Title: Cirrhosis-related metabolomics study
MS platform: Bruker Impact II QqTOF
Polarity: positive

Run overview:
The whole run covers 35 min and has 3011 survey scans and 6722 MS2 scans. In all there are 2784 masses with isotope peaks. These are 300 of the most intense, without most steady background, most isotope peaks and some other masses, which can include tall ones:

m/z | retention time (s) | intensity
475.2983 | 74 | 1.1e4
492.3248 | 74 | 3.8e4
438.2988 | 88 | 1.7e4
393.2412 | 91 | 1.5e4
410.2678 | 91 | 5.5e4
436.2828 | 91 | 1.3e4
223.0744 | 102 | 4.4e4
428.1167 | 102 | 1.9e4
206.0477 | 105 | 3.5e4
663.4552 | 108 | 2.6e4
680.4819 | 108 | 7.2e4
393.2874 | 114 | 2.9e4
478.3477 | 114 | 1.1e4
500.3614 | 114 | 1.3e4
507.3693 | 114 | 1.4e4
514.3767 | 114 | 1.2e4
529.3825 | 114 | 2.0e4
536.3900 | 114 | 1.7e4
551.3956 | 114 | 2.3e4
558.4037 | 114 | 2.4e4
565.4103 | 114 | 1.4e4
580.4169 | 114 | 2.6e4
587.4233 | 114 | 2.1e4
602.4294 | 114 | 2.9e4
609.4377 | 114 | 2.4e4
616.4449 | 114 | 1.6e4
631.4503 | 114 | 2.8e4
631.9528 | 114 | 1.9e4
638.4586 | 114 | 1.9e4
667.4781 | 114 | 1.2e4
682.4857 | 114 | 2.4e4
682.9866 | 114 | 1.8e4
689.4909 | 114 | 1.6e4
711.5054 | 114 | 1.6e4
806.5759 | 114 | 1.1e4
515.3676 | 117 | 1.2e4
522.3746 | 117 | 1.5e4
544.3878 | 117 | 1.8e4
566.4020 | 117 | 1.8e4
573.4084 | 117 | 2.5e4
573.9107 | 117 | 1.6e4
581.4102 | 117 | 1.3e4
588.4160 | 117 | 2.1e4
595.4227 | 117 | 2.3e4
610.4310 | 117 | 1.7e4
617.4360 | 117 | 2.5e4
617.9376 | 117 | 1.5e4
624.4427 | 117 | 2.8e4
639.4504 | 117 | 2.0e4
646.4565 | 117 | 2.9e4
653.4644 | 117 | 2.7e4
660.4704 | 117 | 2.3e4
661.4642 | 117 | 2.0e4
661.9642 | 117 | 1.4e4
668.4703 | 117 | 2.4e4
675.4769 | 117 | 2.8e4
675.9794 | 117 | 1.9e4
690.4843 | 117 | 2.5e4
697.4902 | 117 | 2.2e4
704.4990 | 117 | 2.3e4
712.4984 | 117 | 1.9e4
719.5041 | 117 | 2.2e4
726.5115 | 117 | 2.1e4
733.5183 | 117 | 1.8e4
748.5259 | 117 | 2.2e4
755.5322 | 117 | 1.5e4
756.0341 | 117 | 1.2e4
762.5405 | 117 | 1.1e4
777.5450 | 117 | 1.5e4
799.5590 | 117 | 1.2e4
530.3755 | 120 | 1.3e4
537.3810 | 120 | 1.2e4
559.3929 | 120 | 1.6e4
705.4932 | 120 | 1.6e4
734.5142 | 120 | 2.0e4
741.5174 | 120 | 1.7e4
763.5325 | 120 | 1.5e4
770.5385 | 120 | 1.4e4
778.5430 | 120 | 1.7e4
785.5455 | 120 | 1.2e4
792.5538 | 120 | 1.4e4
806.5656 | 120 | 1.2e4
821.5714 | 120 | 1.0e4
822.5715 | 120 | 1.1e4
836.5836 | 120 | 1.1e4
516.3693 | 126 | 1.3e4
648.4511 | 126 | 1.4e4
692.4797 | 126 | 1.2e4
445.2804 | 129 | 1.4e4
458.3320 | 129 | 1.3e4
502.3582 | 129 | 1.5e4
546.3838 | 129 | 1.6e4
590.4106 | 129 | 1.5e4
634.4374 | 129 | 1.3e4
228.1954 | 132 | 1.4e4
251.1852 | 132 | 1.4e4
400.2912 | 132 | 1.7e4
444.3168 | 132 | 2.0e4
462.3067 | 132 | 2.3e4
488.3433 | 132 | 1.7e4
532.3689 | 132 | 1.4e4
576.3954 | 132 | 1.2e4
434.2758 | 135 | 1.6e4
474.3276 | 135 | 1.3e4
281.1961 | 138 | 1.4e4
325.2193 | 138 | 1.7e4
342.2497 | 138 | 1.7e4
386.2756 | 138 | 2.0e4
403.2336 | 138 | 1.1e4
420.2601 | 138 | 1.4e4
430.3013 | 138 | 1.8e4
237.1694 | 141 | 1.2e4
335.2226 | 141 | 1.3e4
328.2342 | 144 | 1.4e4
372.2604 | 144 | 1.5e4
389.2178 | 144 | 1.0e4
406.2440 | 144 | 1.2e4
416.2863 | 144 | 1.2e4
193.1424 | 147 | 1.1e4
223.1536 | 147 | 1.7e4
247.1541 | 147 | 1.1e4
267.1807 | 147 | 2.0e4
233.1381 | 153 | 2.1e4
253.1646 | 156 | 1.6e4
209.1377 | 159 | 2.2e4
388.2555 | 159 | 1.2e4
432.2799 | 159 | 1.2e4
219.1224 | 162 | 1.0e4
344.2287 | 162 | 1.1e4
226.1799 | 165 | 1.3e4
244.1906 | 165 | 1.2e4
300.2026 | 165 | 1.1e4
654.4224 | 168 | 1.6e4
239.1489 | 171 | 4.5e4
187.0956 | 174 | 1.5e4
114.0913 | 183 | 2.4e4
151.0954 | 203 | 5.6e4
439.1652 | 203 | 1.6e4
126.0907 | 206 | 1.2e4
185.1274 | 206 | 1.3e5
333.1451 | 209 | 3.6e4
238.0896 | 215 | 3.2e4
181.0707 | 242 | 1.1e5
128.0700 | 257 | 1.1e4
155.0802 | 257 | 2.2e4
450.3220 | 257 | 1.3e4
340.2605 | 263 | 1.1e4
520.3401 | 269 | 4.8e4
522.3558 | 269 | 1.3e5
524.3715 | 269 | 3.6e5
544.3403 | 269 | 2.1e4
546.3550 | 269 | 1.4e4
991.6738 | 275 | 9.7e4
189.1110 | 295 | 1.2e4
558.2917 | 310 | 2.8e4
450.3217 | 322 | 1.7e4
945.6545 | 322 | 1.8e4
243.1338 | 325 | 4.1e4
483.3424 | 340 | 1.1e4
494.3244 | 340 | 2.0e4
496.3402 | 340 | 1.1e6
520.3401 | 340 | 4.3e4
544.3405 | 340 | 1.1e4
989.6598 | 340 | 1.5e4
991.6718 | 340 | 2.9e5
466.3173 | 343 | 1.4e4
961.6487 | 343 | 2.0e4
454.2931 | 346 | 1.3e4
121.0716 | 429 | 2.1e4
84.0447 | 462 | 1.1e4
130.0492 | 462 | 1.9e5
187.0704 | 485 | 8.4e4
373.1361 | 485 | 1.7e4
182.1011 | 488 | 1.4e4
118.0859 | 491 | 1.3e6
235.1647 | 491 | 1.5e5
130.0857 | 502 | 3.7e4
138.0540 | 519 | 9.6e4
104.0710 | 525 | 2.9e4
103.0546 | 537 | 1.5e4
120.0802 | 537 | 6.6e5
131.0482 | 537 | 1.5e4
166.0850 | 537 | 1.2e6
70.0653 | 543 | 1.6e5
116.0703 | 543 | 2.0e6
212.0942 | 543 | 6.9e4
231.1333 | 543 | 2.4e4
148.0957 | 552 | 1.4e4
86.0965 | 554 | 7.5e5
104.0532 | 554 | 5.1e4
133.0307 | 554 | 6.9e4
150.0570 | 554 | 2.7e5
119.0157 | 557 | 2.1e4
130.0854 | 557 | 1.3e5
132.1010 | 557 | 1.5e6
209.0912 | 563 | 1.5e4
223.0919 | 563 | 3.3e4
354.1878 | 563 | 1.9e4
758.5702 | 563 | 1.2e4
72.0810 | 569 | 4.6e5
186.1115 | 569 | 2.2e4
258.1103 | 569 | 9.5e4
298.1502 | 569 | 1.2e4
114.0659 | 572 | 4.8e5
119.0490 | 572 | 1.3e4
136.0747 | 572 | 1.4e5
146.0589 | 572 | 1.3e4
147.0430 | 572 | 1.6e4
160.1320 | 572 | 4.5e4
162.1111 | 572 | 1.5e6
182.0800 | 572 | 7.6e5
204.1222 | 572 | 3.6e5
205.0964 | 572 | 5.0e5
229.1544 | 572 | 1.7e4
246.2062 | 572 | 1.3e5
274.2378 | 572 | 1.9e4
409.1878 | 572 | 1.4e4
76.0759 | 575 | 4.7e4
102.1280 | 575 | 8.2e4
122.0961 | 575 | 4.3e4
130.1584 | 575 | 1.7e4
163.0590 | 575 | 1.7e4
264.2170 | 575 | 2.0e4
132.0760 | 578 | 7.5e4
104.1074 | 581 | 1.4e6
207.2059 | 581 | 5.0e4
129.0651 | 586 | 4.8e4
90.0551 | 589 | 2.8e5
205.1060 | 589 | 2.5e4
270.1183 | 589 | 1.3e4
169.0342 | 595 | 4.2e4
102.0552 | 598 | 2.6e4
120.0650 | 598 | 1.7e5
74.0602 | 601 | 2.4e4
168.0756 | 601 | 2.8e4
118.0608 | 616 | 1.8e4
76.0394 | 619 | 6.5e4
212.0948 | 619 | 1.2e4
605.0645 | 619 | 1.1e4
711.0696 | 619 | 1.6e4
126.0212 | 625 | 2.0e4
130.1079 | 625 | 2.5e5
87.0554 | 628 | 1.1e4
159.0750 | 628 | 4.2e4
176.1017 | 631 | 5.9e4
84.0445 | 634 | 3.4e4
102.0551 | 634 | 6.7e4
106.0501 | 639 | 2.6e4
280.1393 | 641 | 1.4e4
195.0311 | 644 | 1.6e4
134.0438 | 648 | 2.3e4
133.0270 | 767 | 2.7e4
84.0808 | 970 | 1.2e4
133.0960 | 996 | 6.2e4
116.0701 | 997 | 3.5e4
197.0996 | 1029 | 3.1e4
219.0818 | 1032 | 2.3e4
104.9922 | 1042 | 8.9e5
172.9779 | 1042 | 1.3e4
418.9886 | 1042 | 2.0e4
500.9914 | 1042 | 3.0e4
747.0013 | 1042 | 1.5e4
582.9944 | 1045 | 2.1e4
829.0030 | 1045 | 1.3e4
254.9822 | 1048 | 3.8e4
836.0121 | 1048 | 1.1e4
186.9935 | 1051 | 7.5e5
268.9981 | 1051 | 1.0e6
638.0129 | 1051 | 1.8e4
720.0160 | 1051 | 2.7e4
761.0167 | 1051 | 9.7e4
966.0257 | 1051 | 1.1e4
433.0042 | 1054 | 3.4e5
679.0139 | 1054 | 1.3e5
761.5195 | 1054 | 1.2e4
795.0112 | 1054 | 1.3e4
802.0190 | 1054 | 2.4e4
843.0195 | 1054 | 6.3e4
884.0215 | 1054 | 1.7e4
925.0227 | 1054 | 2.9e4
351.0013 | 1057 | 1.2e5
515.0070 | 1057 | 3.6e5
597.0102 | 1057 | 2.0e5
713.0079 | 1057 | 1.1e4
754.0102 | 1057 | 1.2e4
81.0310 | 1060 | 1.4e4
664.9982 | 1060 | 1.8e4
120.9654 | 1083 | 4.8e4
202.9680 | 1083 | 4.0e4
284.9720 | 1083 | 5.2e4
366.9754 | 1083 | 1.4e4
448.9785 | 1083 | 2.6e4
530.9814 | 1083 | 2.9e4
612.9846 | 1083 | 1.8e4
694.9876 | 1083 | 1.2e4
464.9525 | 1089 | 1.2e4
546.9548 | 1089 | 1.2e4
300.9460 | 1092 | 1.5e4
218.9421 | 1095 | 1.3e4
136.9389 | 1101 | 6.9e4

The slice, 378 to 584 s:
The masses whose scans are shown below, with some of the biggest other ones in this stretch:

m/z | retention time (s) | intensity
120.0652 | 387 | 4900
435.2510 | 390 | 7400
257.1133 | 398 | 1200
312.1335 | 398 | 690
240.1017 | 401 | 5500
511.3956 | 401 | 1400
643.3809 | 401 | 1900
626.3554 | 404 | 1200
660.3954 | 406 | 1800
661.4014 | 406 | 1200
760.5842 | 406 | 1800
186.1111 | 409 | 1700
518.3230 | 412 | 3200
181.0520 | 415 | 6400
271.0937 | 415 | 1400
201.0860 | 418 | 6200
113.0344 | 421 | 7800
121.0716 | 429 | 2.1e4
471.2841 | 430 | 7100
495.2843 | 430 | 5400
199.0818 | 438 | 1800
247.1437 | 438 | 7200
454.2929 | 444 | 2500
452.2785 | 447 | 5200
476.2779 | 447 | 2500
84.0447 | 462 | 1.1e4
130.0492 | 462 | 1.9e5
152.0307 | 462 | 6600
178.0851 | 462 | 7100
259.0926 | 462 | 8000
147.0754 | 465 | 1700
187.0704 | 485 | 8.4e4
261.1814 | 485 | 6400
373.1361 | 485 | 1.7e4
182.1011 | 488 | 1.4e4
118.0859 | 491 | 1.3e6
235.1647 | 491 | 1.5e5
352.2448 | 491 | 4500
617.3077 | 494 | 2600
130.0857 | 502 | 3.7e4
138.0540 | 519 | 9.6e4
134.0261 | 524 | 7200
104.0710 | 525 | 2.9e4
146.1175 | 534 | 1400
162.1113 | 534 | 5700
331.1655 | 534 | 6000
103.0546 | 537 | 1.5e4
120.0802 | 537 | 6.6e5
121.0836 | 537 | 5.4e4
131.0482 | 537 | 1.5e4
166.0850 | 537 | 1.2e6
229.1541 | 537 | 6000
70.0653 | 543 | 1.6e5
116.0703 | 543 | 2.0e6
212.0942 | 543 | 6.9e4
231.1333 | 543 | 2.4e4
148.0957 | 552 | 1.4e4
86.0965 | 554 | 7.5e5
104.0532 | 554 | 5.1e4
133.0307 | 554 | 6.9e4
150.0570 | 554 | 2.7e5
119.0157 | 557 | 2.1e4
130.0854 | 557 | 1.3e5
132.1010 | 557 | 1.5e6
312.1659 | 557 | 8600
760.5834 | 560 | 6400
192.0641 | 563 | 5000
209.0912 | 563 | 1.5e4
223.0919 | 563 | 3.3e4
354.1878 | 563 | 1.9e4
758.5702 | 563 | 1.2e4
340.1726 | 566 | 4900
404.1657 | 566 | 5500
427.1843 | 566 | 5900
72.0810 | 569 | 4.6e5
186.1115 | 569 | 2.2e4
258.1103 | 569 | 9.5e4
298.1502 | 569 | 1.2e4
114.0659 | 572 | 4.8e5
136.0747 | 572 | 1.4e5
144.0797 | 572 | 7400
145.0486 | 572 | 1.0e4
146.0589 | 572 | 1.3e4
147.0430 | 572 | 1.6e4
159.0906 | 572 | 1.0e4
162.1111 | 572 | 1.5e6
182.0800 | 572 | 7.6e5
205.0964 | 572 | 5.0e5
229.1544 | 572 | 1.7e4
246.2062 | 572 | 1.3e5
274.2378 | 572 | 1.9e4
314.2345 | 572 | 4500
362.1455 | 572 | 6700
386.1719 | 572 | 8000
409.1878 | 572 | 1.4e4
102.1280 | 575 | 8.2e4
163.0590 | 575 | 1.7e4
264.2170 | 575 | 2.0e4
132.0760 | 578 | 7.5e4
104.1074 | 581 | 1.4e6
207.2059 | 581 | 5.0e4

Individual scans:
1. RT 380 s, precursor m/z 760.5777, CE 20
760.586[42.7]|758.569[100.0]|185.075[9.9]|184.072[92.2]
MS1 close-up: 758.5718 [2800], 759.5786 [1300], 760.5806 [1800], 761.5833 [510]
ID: Likely the lipid PC 34:2 (C42H80NO8P, [M+H]+). What was isolated is the M+2 isotope of that ion.

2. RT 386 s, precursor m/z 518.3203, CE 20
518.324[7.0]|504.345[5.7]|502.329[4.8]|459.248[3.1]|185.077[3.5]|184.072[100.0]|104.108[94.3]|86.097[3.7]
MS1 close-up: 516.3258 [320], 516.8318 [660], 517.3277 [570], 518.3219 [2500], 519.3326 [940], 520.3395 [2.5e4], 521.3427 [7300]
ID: Likely formula C26H48NO7P ([M+H]+, ion C26H49NO7P+).
Peak formulas, by exact mass:
  104.108: C5H14NO+
  184.072: C5H15NO4P+
  518.324: C26H49NO7P+ (precursor)

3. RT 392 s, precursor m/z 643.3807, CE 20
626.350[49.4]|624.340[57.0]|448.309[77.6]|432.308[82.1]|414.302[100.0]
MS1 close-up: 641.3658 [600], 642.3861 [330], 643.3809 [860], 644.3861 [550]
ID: Likely formula C32H51NO11 ([M+NH4]+, ion C32H55N2O11+). A better scan would help confirm this.
Ranked candidates for C32H51NO11 [M+NH4]+:
  Glycochenodeoxycholic acid 3-glucuronide, CC(CCC(=O)NCC(=O)O)C1CCC2C3C(O)CC4CC(OC5OC(C(=O)O)C(O)C(O)C5O)CCC4(C)C3CCC12C 0.15
  CC(CCC(=O)NCC(=O)O)C1CCC2C3CCC4CC(OC5OC(C(=O)O)C(O)C(O)C5O)CCC4(C)C3CC(O)C12C (in silico) 0.05
  none of these 0.80
Peak formulas, by exact mass:
  414.302: C26H40NO3+
  448.309: C26H42NO5+
  626.350: C32H52NO11+ (loss of NH3)

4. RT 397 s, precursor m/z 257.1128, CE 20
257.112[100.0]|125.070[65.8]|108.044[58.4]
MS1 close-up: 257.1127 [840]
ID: Likely formula C11H16N2O5 ([M+H]+, ion C11H17N2O5+). A better scan would help confirm this.
Ranked candidates for C11H16N2O5 [M+H]+:
  1-(beta-Ribofuranosyl)-1,4-dihydronicotinamide, NC(=O)C1=CN(C2OC(CO)C(O)C2O)C=CC1 0.42
  O=C(NC1OC(CO)C(O)C1O)C1C=CC=NC1 0.03
  none of these 0.55
Peak formulas, by exact mass:
  108.044: C6H6NO+
  125.070: C6H9N2O+
  257.112: C11H17N2O5+ (precursor)

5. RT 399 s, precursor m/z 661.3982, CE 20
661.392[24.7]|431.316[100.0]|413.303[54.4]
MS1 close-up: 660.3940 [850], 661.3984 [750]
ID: Likely formula C33H54O12 ([M+NH4]+, ion C33H58NO12+). What was isolated is the M+1 isotope of that ion.

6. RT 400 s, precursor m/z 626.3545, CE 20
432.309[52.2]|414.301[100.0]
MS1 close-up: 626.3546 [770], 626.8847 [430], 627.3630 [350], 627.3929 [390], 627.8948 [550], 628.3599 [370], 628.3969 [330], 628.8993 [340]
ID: Appears at about the same time as scan 3, and the two masses fit one molecule, C32H51NO11, as [M+NH4]+ there and [M+H]+ here. That would make the ion C32H52NO11+.
Ranked candidates for C32H51NO11 [M+H]+:
  Glycochenodeoxycholic acid 3-glucuronide, CC(CCC(=O)NCC(=O)O)C1CCC2C3C(O)CC4CC(OC5OC(C(=O)O)C(O)C(O)C5O)CCC4(C)C3CCC12C 0.18
  none of these 0.82
Peak formulas, by exact mass:
  414.301: C26H40NO3+
  432.309: C26H42NO4+

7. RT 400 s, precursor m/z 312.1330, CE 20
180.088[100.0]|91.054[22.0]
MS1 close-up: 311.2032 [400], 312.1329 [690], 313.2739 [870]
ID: Tentatively N2,N2-Dimethylguanosine, CN(C)c1nc2c(ncn2C2OC(CO)C(O)C2O)c(=O)[nH]1 or a related isomer (C12H17N5O5, [M+H]+).
Ranked candidates for C12H17N5O5 [M+H]+:
  N2,N2-Dimethylguanosine, CN(C)c1nc2c(ncn2C2OC(CO)C(O)C2O)c(=O)[nH]1 0.27
  CCNc1nc2c(=O)[nH]cnc2n1C1OC(CO)C(O)C1O 0.04
  none of these 0.69
Peak formulas, by exact mass:
  91.054: C7H7+
  180.088: C7H10N5O+

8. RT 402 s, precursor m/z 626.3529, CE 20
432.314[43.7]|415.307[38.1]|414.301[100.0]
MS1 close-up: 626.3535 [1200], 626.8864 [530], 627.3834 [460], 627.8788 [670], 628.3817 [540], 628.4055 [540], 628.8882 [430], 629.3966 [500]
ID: Comes out with scan 3, and together they fit one molecule, C32H51NO11, as [M+NH4]+ there and [M+H]+ here. The ion is then C32H52NO11+.
Ranked candidates for C32H51NO11 [M+H]+:
  CC(CCC(=O)NCC(=O)O)C1CCC2C3CCC4CC(OC5OC(C(=O)O)C(O)C(O)C5O)CCC4(C)C3CC(O)C12C (in silico) 0.17
  Glycochenodeoxycholic acid 3-glucuronide, CC(CCC(=O)NCC(=O)O)C1CCC2C3C(O)CC4CC(OC5OC(C(=O)O)C(O)C(O)C5O)CCC4(C)C3CCC12C 0.15
  none of these 0.68
Peak formulas, by exact mass:
  414.301: C26H40NO3+
  432.314: C26H42NO4+

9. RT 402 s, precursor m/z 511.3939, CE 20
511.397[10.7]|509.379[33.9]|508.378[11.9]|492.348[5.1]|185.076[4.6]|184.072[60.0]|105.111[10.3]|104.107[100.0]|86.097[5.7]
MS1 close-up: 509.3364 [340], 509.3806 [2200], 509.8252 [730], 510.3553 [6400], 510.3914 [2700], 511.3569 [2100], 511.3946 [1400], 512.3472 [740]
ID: A weak lead: LPC O-18:0, C26H56NO6P, [M+H]+. What was isolated is the M+1 isotope of that ion. The spectrum may be mixed.

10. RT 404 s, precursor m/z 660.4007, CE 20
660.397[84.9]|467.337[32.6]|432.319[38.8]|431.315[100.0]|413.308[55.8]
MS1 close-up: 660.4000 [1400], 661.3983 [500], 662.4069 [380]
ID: Likely formula C33H54O12 ([M+NH4]+, ion C33H58NO12+). Likely class: Steroids and steroid derivatives.
Peak formulas, by exact mass:
  431.315: C27H43O4+
  467.337: C27H47O6+
  660.397: C33H58NO12+ (precursor)

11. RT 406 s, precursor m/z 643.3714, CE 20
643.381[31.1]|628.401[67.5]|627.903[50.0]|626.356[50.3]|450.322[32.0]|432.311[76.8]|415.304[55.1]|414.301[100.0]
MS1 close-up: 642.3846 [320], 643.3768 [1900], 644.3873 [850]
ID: Likely formula C32H51NO11 ([M+NH4]+, ion C32H55N2O11+). Likely class: Steroids and steroid derivatives.
Ranked candidates for C32H51NO11 [M+NH4]+:
  Glycochenodeoxycholic acid 3-glucuronide, CC(CCC(=O)NCC(=O)O)C1CCC2C3C(O)CC4CC(OC5OC(C(=O)O)C(O)C(O)C5O)CCC4(C)C3CCC12C 0.50
  CC(CCC(=O)NCC(=O)O)C1CCC2C3CCC4CC(OC5OC(C(=O)O)C(O)C(O)C5O)CCC4(C)C3CC(O)C12C (in silico) 0.03
  none of these 0.47
Peak formulas, by exact mass:
  414.301: C26H40NO3+
  432.311: C26H42NO4+
  450.322: C26H44NO5+
  626.356: C32H52NO11+ (loss of NH3)
  643.381: C32H55N2O11+ (precursor)

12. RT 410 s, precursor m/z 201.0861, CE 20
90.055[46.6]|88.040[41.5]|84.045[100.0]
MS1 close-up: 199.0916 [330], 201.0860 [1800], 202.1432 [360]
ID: Likely formula C8H12N2O4 ([M+H]+, ion C8H13N2O4+). A better scan would help confirm this.
Peak formulas, by exact mass:
  84.045: C4H6NO+
  88.040: C3H6NO2+
  90.055: C3H8NO2+

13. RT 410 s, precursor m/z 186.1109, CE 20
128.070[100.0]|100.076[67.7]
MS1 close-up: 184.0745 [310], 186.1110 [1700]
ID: Likely formula C9H15NO3 ([M+H]+, ion C9H16NO3+).
Ranked candidates for C9H15NO3 [M+H]+:
  CC(=O)CCN1CCCC1C(=O)O (in silico) 0.18
  none of these 0.82
Peak formulas, by exact mass:
  100.076: C5H10NO+ (loss of C4H6O2)
  128.070: C6H10NO2+ (loss of C3H6O)

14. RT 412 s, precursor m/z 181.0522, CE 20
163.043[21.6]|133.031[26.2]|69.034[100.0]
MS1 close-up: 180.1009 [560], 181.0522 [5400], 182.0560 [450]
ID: Ion formula C6H13O4S+; adduct and structure open. A better scan would help confirm this.
Peak formulas, by exact mass:
  69.034: C4H5O+
  133.031: C5H9O2S+ (loss of CH4O2)
  163.043: C6H11O3S+ (loss of H2O)

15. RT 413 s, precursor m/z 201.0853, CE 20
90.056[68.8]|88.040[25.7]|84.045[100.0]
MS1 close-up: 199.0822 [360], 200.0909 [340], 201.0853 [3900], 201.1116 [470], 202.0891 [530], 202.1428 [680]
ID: Ion formula C8H13N2O4+; adduct and structure open. A better scan would help confirm this.
Peak formulas, by exact mass:
  84.045: C4H6NO+
  88.040: C3H6NO2+
  90.056: C3H8NO2+

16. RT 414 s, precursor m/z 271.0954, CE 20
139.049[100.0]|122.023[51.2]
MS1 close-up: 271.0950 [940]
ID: Likely formula C11H14N2O6 ([M+H]+, ion C11H15N2O6+).
Peak formulas, by exact mass:
  122.023: C6H4NO2+
  139.049: C6H7N2O2+

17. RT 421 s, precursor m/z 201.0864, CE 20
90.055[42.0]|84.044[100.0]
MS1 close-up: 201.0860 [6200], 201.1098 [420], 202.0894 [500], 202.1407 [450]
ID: Ion formula C8H13N2O4+; adduct and structure open. Likely class: Carboxylic acids and derivatives.
Ranked candidates:
  2-[[(2S)-5-oxopyrrolidine-2-carbonyl]amino]propanoic acid, CC(NC(=O)C1CCC(=O)N1)C(=O)O as [M+H]+ 0.39
  r-glutamyl alanine, CC(NC(=O)C(N)CCC(=O)O)C(=O)O as [M+H-H2O]+ 0.10
  none of these 0.51
Peak formulas, by exact mass:
  84.044: C4H6NO+
  90.055: C3H8NO2+

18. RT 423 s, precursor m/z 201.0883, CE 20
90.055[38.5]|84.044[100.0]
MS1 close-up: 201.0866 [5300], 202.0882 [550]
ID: Ion formula C8H13N2O4+; adduct and structure open. Likely class: Carboxylic acids and derivatives. A better scan would help confirm this.
Ranked candidates:
  2-[[(2S)-5-oxopyrrolidine-2-carbonyl]amino]propanoic acid, CC(NC(=O)C1CCC(=O)N1)C(=O)O as [M+H]+ 0.35
  r-glutamyl alanine, CC(NC(=O)C(N)CCC(=O)O)C(=O)O as [M+H-H2O]+ 0.09
  none of these 0.56
Peak formulas, by exact mass:
  84.044: C4H6NO+
  90.055: C3H8NO2+

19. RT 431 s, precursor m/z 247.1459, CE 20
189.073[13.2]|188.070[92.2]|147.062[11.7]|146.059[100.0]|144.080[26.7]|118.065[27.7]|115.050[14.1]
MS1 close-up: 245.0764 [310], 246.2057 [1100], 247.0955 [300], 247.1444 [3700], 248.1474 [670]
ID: Ion formula C14H19N2O2+; adduct and structure open. A better scan would help confirm this.
Peak formulas, by exact mass:
  115.050: C4H7N2O2+
  118.065: C8H8N+
  144.080: C10H10N+
  146.059: C9H8NO+
  188.070: C11H10NO2+ (loss of C3H9N)

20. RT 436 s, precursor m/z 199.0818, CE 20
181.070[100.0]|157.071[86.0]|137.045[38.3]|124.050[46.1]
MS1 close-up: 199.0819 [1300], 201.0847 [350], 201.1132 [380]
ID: Tentatively 5-Acetylamino-6-amino-3-methyluracil, CC(=O)Nc1c(N)[nH]c(=O)n(C)c1=O (C7H10N4O3, [M+H]+).
Ranked candidates for C7H10N4O3 [M+H]+:
  5-Acetylamino-6-amino-3-methyluracil, CC(=O)Nc1c(N)[nH]c(=O)n(C)c1=O 0.58
  6-amino-5[N-methylformylamino]-1-methyluracil, CC(=O)Nc1c(O)nc(=O)n(C)c1N 0.06
  none of these 0.36
Peak formulas, by exact mass:
  124.050: C5H6N3O+ (loss of C2H5NO2)
  137.045: C5H5N4O+ (loss of C2H6O2)
  157.071: C5H9N4O2+ (loss of C2H2O)
  181.070: C7H9N4O2+ (loss of H2O)

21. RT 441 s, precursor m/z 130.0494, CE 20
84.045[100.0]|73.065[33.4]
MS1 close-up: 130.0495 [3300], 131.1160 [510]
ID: Ion formula C5H8NO3+; adduct and structure open.
Ranked candidates for C5H7NO3 [M+H]+:
  4-hydroxy-2,3-dihydro-1H-pyrrole-2-carboxylic acid, O=C(O)C1CC(O)=CN1 0.05
  Pyroglutamic acid, O=C1CCC(C(=O)O)N1 0.05
  1-formylazetidine-2-carboxylic acid, O=CN1CCC1C(=O)O 0.04
  none of these 0.86
Peak formulas, by exact mass:
  84.045: C4H6NO+ (loss of CH2O2)

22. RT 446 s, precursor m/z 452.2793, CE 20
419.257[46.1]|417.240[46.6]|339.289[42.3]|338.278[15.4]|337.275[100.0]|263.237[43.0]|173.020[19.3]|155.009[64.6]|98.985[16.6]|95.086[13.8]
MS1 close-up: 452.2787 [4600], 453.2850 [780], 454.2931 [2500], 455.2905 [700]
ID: Ion formula probably C21H43NO7P+.
Peak formulas, by exact mass:
  95.086: C7H11+
  98.985: H4O4P+
  155.009: C3H8O5P+
  173.020: C3H10O6P+
  263.237: C18H31O+
  417.240: C21H38O6P+ (loss of H2O + NH3)

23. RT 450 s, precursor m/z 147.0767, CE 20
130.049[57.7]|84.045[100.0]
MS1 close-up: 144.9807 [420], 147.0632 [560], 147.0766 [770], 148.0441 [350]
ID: Comes out with scan 21, and together they fit one molecule, C5H7NO3, as [M+H]+ there and [M+NH4]+ here. So this ion is probably C5H11N2O3+.
Peak formulas, by exact mass:
  84.045: C4H6NO+ (loss of CH5NO2)
  130.049: C5H8NO3+ (loss of NH3)

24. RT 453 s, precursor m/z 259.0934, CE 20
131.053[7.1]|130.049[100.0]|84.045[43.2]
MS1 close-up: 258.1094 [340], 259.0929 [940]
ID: Appears at about the same time as scan 21, and the two masses fit one molecule, C5H7NO3, as [M+H]+ there and [2M+H]+ here. So this ion is probably C10H15N2O6+.
Peak formulas, by exact mass:
  84.045: C4H6NO+
  130.049: C5H8NO3+

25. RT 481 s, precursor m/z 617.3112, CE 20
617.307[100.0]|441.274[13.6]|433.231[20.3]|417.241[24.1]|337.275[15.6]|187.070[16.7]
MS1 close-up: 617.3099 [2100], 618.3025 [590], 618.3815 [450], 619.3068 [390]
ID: Tentatively COc1ccc(CCN(CCCC(C#N)(c2ccc(OC)c(OC)c2)C(C)C)C2OC(C(=O)O)C(O)C(O)C2O)cc1OC (C32H44N2O10, [M+H]+). A better scan would help confirm this.
Ranked candidates for C32H44N2O10 [M+H]+:
  COc1ccc(CCN(CCCC(C#N)(c2ccc(OC)c(OC)c2)C(C)C)C2OC(C(=O)O)C(O)C(O)C2O)cc1OC 0.50
  none of these 0.50
Peak formulas, by exact mass:
  187.070: C7H11N2O4+
  337.275: C21H37O3+
  433.231: C23H33N2O6+
  441.274: C26H37N2O4+
  617.307: C32H45N2O10+ (precursor)

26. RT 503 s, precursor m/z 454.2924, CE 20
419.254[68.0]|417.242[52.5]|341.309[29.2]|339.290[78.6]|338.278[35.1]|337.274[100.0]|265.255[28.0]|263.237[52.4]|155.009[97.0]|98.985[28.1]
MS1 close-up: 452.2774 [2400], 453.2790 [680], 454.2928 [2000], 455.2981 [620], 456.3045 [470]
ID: Ion formula C21H45NO7P+; adduct and structure open.
Peak formulas, by exact mass:
  98.985: H4O4P+
  155.009: C3H8O5P+
  263.237: C18H31O+
  265.255: C18H33O+
  419.254: C21H40O6P+ (loss of H2O + NH3)

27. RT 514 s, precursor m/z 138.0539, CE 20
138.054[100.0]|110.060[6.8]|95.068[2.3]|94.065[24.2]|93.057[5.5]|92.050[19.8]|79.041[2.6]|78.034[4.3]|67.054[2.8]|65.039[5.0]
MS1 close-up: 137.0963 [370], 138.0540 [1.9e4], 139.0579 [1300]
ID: Ion formula C7H8NO2+; adduct and structure open. Likely class: Pyridines and derivatives.
Peak formulas, by exact mass:
  65.039: C5H5+ (loss of C2H3NO2)
  67.054: C5H7+ (loss of C2HNO2)
  78.034: C5H4N+ (loss of C2H4O2)
  92.050: C6H6N+ (loss of CH2O2)
  94.065: C6H8N+ (loss of CO2)
  110.060: C6H8NO+ (loss of CO)
  138.054: C7H8NO2+ (precursor)

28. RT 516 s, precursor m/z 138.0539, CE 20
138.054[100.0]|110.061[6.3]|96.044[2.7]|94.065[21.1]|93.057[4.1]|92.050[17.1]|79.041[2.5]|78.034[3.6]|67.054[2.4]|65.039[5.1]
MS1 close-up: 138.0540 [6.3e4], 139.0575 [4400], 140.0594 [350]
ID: Ion formula C7H8NO2+; adduct and structure open. Likely class: Pyridines and derivatives.
Peak formulas, by exact mass:
  65.039: C5H5+ (loss of C2H3NO2)
  67.054: C5H7+ (loss of C2HNO2)
  78.034: C5H4N+ (loss of C2H4O2)
  92.050: C6H6N+ (loss of CH2O2)
  94.065: C6H8N+ (loss of CO2)
  96.044: C5H6NO+ (loss of C2H2O)
  110.061: C6H8NO+ (loss of CO)
  138.054: C7H8NO2+ (precursor)

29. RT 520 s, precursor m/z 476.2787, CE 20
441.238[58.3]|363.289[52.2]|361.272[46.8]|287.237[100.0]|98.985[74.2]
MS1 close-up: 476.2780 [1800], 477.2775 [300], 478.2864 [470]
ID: Ion formula probably C23H43NO7P+.
Peak formulas, by exact mass:
  98.985: H4O4P+
  287.237: C20H31O+
  441.238: C23H38O6P+ (loss of H2O + NH3)

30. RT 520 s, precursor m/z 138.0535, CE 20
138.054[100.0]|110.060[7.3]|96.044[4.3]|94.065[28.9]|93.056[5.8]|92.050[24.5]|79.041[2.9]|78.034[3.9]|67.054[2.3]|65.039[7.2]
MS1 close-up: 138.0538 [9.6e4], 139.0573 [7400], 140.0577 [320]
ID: Ion formula C7H8NO2+; adduct and structure open. Likely class: Pyridines and derivatives.
Peak formulas, by exact mass:
  65.039: C5H5+ (loss of C2H3NO2)
  67.054: C5H7+ (loss of C2HNO2)
  78.034: C5H4N+ (loss of C2H4O2)
  92.050: C6H6N+ (loss of CH2O2)
  94.065: C6H8N+ (loss of CO2)
  96.044: C5H6NO+ (loss of C2H2O)
  110.060: C6H8NO+ (loss of CO)
  138.054: C7H8NO2+ (precursor)

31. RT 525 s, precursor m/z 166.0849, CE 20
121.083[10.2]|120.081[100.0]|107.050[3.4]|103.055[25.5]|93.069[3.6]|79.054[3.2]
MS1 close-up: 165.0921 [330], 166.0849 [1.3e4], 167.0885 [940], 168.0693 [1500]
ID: Best structure, with high confidence: Phenylalanine, NC(Cc1ccccc1)C(=O)O (C9H11NO2, [M+H]+).
Ranked candidates for C9H11NO2 [M+H]+:
  Phenylalanine, NC(Cc1ccccc1)C(=O)O 0.95
  none of these 0.05
Peak formulas, by exact mass:
  103.055: C8H7+ (loss of CH5NO2)
  120.081: C8H10N+ phenylalanine immonium

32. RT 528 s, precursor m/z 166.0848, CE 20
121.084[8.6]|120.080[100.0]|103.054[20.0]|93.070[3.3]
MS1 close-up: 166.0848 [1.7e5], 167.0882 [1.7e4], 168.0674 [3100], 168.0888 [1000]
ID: Best structure, with high confidence: Phenylalanine, NC(Cc1ccccc1)C(=O)O (C9H11NO2, [M+H]+).
Ranked candidates for C9H11NO2 [M+H]+:
  Phenylalanine, NC(Cc1ccccc1)C(=O)O 0.95
  none of these 0.05
Peak formulas, by exact mass:
  103.054: C8H7+ (loss of CH5NO2)
  120.080: C8H10N+ phenylalanine immonium

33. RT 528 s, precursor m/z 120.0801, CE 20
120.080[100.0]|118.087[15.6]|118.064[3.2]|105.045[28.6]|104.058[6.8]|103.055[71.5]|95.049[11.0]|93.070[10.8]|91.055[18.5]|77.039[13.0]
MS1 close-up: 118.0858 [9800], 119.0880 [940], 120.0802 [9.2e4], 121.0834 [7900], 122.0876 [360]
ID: Elutes with scan 31, whose fragments include this mass, so it may be a piece broken off in the ion source. From this scan alone: Ion formula C8H10N+; adduct and structure open. May be an in-source fragment.
Peak formulas, by exact mass:
  77.039: C6H5+ (loss of C2H5N)
  91.055: C7H7+ (loss of CH3N)
  93.070: C7H9+ (loss of HCN)
  103.055: C8H7+ (loss of NH3)
  120.080: C8H10N+ (precursor)

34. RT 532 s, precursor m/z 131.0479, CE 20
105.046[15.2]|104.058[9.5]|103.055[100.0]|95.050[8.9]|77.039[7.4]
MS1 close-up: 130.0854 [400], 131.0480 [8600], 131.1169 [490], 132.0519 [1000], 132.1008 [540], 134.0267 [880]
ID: Likely formula C9H6O ([M+H]+, ion C9H7O+).
Peak formulas, by exact mass:
  77.039: C6H5+ (loss of C3H2O)
  103.055: C8H7+ (loss of CO)

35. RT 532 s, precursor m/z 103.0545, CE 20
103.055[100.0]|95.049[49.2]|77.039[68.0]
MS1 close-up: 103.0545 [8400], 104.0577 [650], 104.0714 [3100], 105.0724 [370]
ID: Elutes with scan 31, which has this ion among its fragments, so it may be a piece formed before the scan. From this scan alone: Ion formula C8H7+; adduct and structure open. May be an in-source fragment.
Peak formulas, by exact mass:
  77.039: C6H5+ (loss of C2H2)
  103.055: C8H7+ (precursor)

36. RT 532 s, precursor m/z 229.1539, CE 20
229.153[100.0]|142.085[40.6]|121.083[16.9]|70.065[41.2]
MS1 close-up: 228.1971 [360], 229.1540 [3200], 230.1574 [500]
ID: Ion formula probably C11H21N2O3+.
Peak formulas, by exact mass:
  70.065: C4H8N+
  142.085: C7H12NO2+ (loss of C4H9NO)
  229.153: C11H21N2O3+ (precursor)

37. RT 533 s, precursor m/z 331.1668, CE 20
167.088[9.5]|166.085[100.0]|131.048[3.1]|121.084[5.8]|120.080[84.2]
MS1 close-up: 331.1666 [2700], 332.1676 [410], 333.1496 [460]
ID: Ion formula C18H23N2O4+; adduct and structure open.
Peak formulas, by exact mass:
  120.080: C8H10N+
  166.085: C9H12NO2+

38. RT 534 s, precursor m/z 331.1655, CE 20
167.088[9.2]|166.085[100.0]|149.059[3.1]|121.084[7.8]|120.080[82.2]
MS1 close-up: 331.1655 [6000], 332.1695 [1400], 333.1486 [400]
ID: Ion formula C18H23N2O4+; adduct and structure open.
Peak formulas, by exact mass:
  120.080: C8H10N+
  166.085: C9H12NO2+

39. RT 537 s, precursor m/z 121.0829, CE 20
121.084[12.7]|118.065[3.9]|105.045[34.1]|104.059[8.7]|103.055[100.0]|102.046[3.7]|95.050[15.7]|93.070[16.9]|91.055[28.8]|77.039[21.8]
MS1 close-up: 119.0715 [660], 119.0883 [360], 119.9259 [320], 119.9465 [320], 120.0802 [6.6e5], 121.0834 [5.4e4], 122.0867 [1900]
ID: Ion formula probably C8H10N+. What was isolated is the M+1 isotope of that ion.

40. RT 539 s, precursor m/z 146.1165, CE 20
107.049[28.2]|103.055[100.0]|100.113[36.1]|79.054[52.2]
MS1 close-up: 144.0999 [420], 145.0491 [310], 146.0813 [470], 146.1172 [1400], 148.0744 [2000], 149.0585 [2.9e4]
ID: Ion formula C7H16NO2+; adduct and structure open. Much of the strong signal is not assigned to this ion.

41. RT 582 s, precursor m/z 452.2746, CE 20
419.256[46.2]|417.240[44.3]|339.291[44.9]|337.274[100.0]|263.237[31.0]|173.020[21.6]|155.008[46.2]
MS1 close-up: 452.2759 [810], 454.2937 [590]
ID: Ion formula probably C21H43NO7P+.
Peak formulas, by exact mass:
  173.020: C3H10O6P+
  263.237: C18H31O+
  417.240: C21H38O6P+ (loss of H2O + NH3)

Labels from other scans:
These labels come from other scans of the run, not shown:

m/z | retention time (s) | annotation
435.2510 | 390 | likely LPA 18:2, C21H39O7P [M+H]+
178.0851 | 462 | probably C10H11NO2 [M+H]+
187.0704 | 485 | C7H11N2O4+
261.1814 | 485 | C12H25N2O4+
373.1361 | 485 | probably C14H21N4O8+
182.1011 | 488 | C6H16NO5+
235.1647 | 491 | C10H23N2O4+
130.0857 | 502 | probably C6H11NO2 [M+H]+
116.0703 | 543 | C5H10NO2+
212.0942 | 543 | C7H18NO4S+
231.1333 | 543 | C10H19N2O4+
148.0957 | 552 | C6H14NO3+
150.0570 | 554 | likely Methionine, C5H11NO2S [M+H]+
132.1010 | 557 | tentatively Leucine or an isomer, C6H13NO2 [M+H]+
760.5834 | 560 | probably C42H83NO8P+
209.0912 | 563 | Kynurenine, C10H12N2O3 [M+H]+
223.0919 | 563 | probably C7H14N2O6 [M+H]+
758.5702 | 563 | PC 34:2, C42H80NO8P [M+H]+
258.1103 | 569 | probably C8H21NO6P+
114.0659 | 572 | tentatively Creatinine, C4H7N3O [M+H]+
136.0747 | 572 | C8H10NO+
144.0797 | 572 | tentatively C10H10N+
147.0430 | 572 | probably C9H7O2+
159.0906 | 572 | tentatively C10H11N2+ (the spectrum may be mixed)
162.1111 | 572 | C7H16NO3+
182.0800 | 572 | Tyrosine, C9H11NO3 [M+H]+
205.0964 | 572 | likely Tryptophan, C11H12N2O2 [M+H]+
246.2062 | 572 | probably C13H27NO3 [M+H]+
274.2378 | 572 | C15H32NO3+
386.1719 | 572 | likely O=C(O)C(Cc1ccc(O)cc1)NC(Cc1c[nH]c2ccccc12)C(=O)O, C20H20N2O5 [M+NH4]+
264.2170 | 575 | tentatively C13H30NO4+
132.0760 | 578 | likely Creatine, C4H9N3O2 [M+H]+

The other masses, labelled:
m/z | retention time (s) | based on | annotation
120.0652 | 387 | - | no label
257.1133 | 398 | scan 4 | probably C11H16N2O5 [M+H]+
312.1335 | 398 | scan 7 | tentatively N2,N2-Dimethylguanosine or an isomer, C12H17N5O5 [M+H]+
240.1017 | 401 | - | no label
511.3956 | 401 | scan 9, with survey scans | probably an isotope peak of 510.3909
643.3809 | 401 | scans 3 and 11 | probably C32H51NO11 [M+NH4]+
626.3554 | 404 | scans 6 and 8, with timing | probably [M+H]+ of the molecule that gives 643.3809 (C32H51NO11)
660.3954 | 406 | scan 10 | probably C33H54O12 [M+NH4]+
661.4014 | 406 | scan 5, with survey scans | probably an isotope peak of 660.3954
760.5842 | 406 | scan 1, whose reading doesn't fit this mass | no label
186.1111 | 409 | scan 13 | probably C9H15NO3 [M+H]+
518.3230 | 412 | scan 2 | probably C26H48NO7P [M+H]+
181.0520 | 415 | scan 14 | probably C6H13O4S+
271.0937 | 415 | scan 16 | probably C11H14N2O6 [M+H]+
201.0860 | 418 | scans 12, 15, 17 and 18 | probably C8H12N2O4 [M+H]+
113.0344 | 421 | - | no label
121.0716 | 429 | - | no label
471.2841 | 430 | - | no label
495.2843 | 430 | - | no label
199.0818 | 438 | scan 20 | tentatively 5-Acetylamino-6-amino-3-methyluracil, C7H10N4O3 [M+H]+
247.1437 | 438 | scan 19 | probably C14H19N2O2+
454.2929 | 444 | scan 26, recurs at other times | C21H45NO7P+ (perhaps background, or a peak's tail)
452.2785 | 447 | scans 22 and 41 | tentatively C21H43NO7P+
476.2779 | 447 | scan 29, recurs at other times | tentatively C23H43NO7P+ (perhaps background, or a peak's tail)
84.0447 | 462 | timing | probably an in-source fragment of the molecule that gives 130.0492 (C5H7NO3)
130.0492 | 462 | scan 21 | C5H8NO3+, which with 152.0307, 147.0754, 259.0926 and 84.0447 fits [M+H]+ of C5H7NO3
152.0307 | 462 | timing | probably [M+Na]+ of the molecule that gives 130.0492 (C5H7NO3)
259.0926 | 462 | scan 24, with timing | probably [2M+H]+ of the molecule that gives 130.0492 (C5H7NO3)
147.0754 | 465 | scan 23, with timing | probably [M+NH4]+ of the molecule that gives 130.0492 (C5H7NO3)
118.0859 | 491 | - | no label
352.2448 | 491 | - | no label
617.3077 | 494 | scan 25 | tentatively COc1ccc(CCN(CCCC(C#N)(c2ccc(OC)c(OC)c2)C(C)C)C2OC(C(=O)O)C(O)C(O)C2O)cc1OC, C32H44N2O10 [M+H]+
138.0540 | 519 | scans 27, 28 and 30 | C7H8NO2+
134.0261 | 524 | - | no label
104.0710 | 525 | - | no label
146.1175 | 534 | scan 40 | probably C7H16NO2+ (the spectrum may be mixed)
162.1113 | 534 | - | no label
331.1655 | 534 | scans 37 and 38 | C18H23N2O4+
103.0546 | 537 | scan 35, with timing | C8H7+, probably an in-source fragment of the molecule that gives 166.0850 (Phenylalanine)
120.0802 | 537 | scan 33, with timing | C8H10N+, probably an in-source fragment of the molecule that gives 166.0850 (Phenylalanine)
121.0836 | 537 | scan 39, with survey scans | probably an isotope peak of 120.0802
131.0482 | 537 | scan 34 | probably C9H6O [M+H]+
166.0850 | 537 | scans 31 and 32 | Phenylalanine, C9H11NO2 [M+H]+
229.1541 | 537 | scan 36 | tentatively C11H21N2O3+
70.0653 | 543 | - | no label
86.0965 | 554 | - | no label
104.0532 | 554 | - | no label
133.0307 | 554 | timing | probably [M+H-NH3]+ of the molecule that gives 150.0570 (likely Methionine)
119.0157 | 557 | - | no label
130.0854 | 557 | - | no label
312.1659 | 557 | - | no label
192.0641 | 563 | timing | probably [M+H-NH3]+ of the molecule that gives 209.0912 (Kynurenine)
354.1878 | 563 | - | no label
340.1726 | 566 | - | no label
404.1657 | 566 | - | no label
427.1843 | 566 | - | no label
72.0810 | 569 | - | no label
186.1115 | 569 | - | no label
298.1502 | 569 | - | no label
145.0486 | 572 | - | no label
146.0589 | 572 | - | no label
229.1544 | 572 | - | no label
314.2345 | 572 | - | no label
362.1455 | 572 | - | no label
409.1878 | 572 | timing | probably [2M+H]+ of the molecule that gives 205.0964 (likely Tryptophan)
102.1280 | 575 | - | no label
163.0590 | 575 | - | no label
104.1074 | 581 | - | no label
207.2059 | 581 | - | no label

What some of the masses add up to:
- At 401 s, 2 masses probably come from one molecule, C32H51NO11: 643.3809 [M+NH4]+ and 626.3554 [M+H]+.
- At 462 s, 5 masses probably come from one molecule, C5H7NO3: 130.0492 [M+H]+, 152.0307 [M+Na]+, 147.0754 [M+NH4]+, 259.0926 [2M+H]+ and 84.0447 fragment.
- At 537 s, 3 masses probably come from one molecule, Phenylalanine (C9H11NO2): 166.0850 [M+H]+, 103.0546 fragment and 120.0802 fragment.
- At 554 s, 2 masses probably come from one molecule, likely Methionine (C5H11NO2S): 150.0570 [M+H]+ and 133.0307 [M+H-NH3]+.
- At 563 s, 2 masses probably come from one molecule, Kynurenine (C10H12N2O3): 209.0912 [M+H]+ and 192.0641 [M+H-NH3]+.
- At 572 s, 2 masses probably come from one molecule, likely Tryptophan (C11H12N2O2): 205.0964 [M+H]+ and 409.1878 [2M+H]+.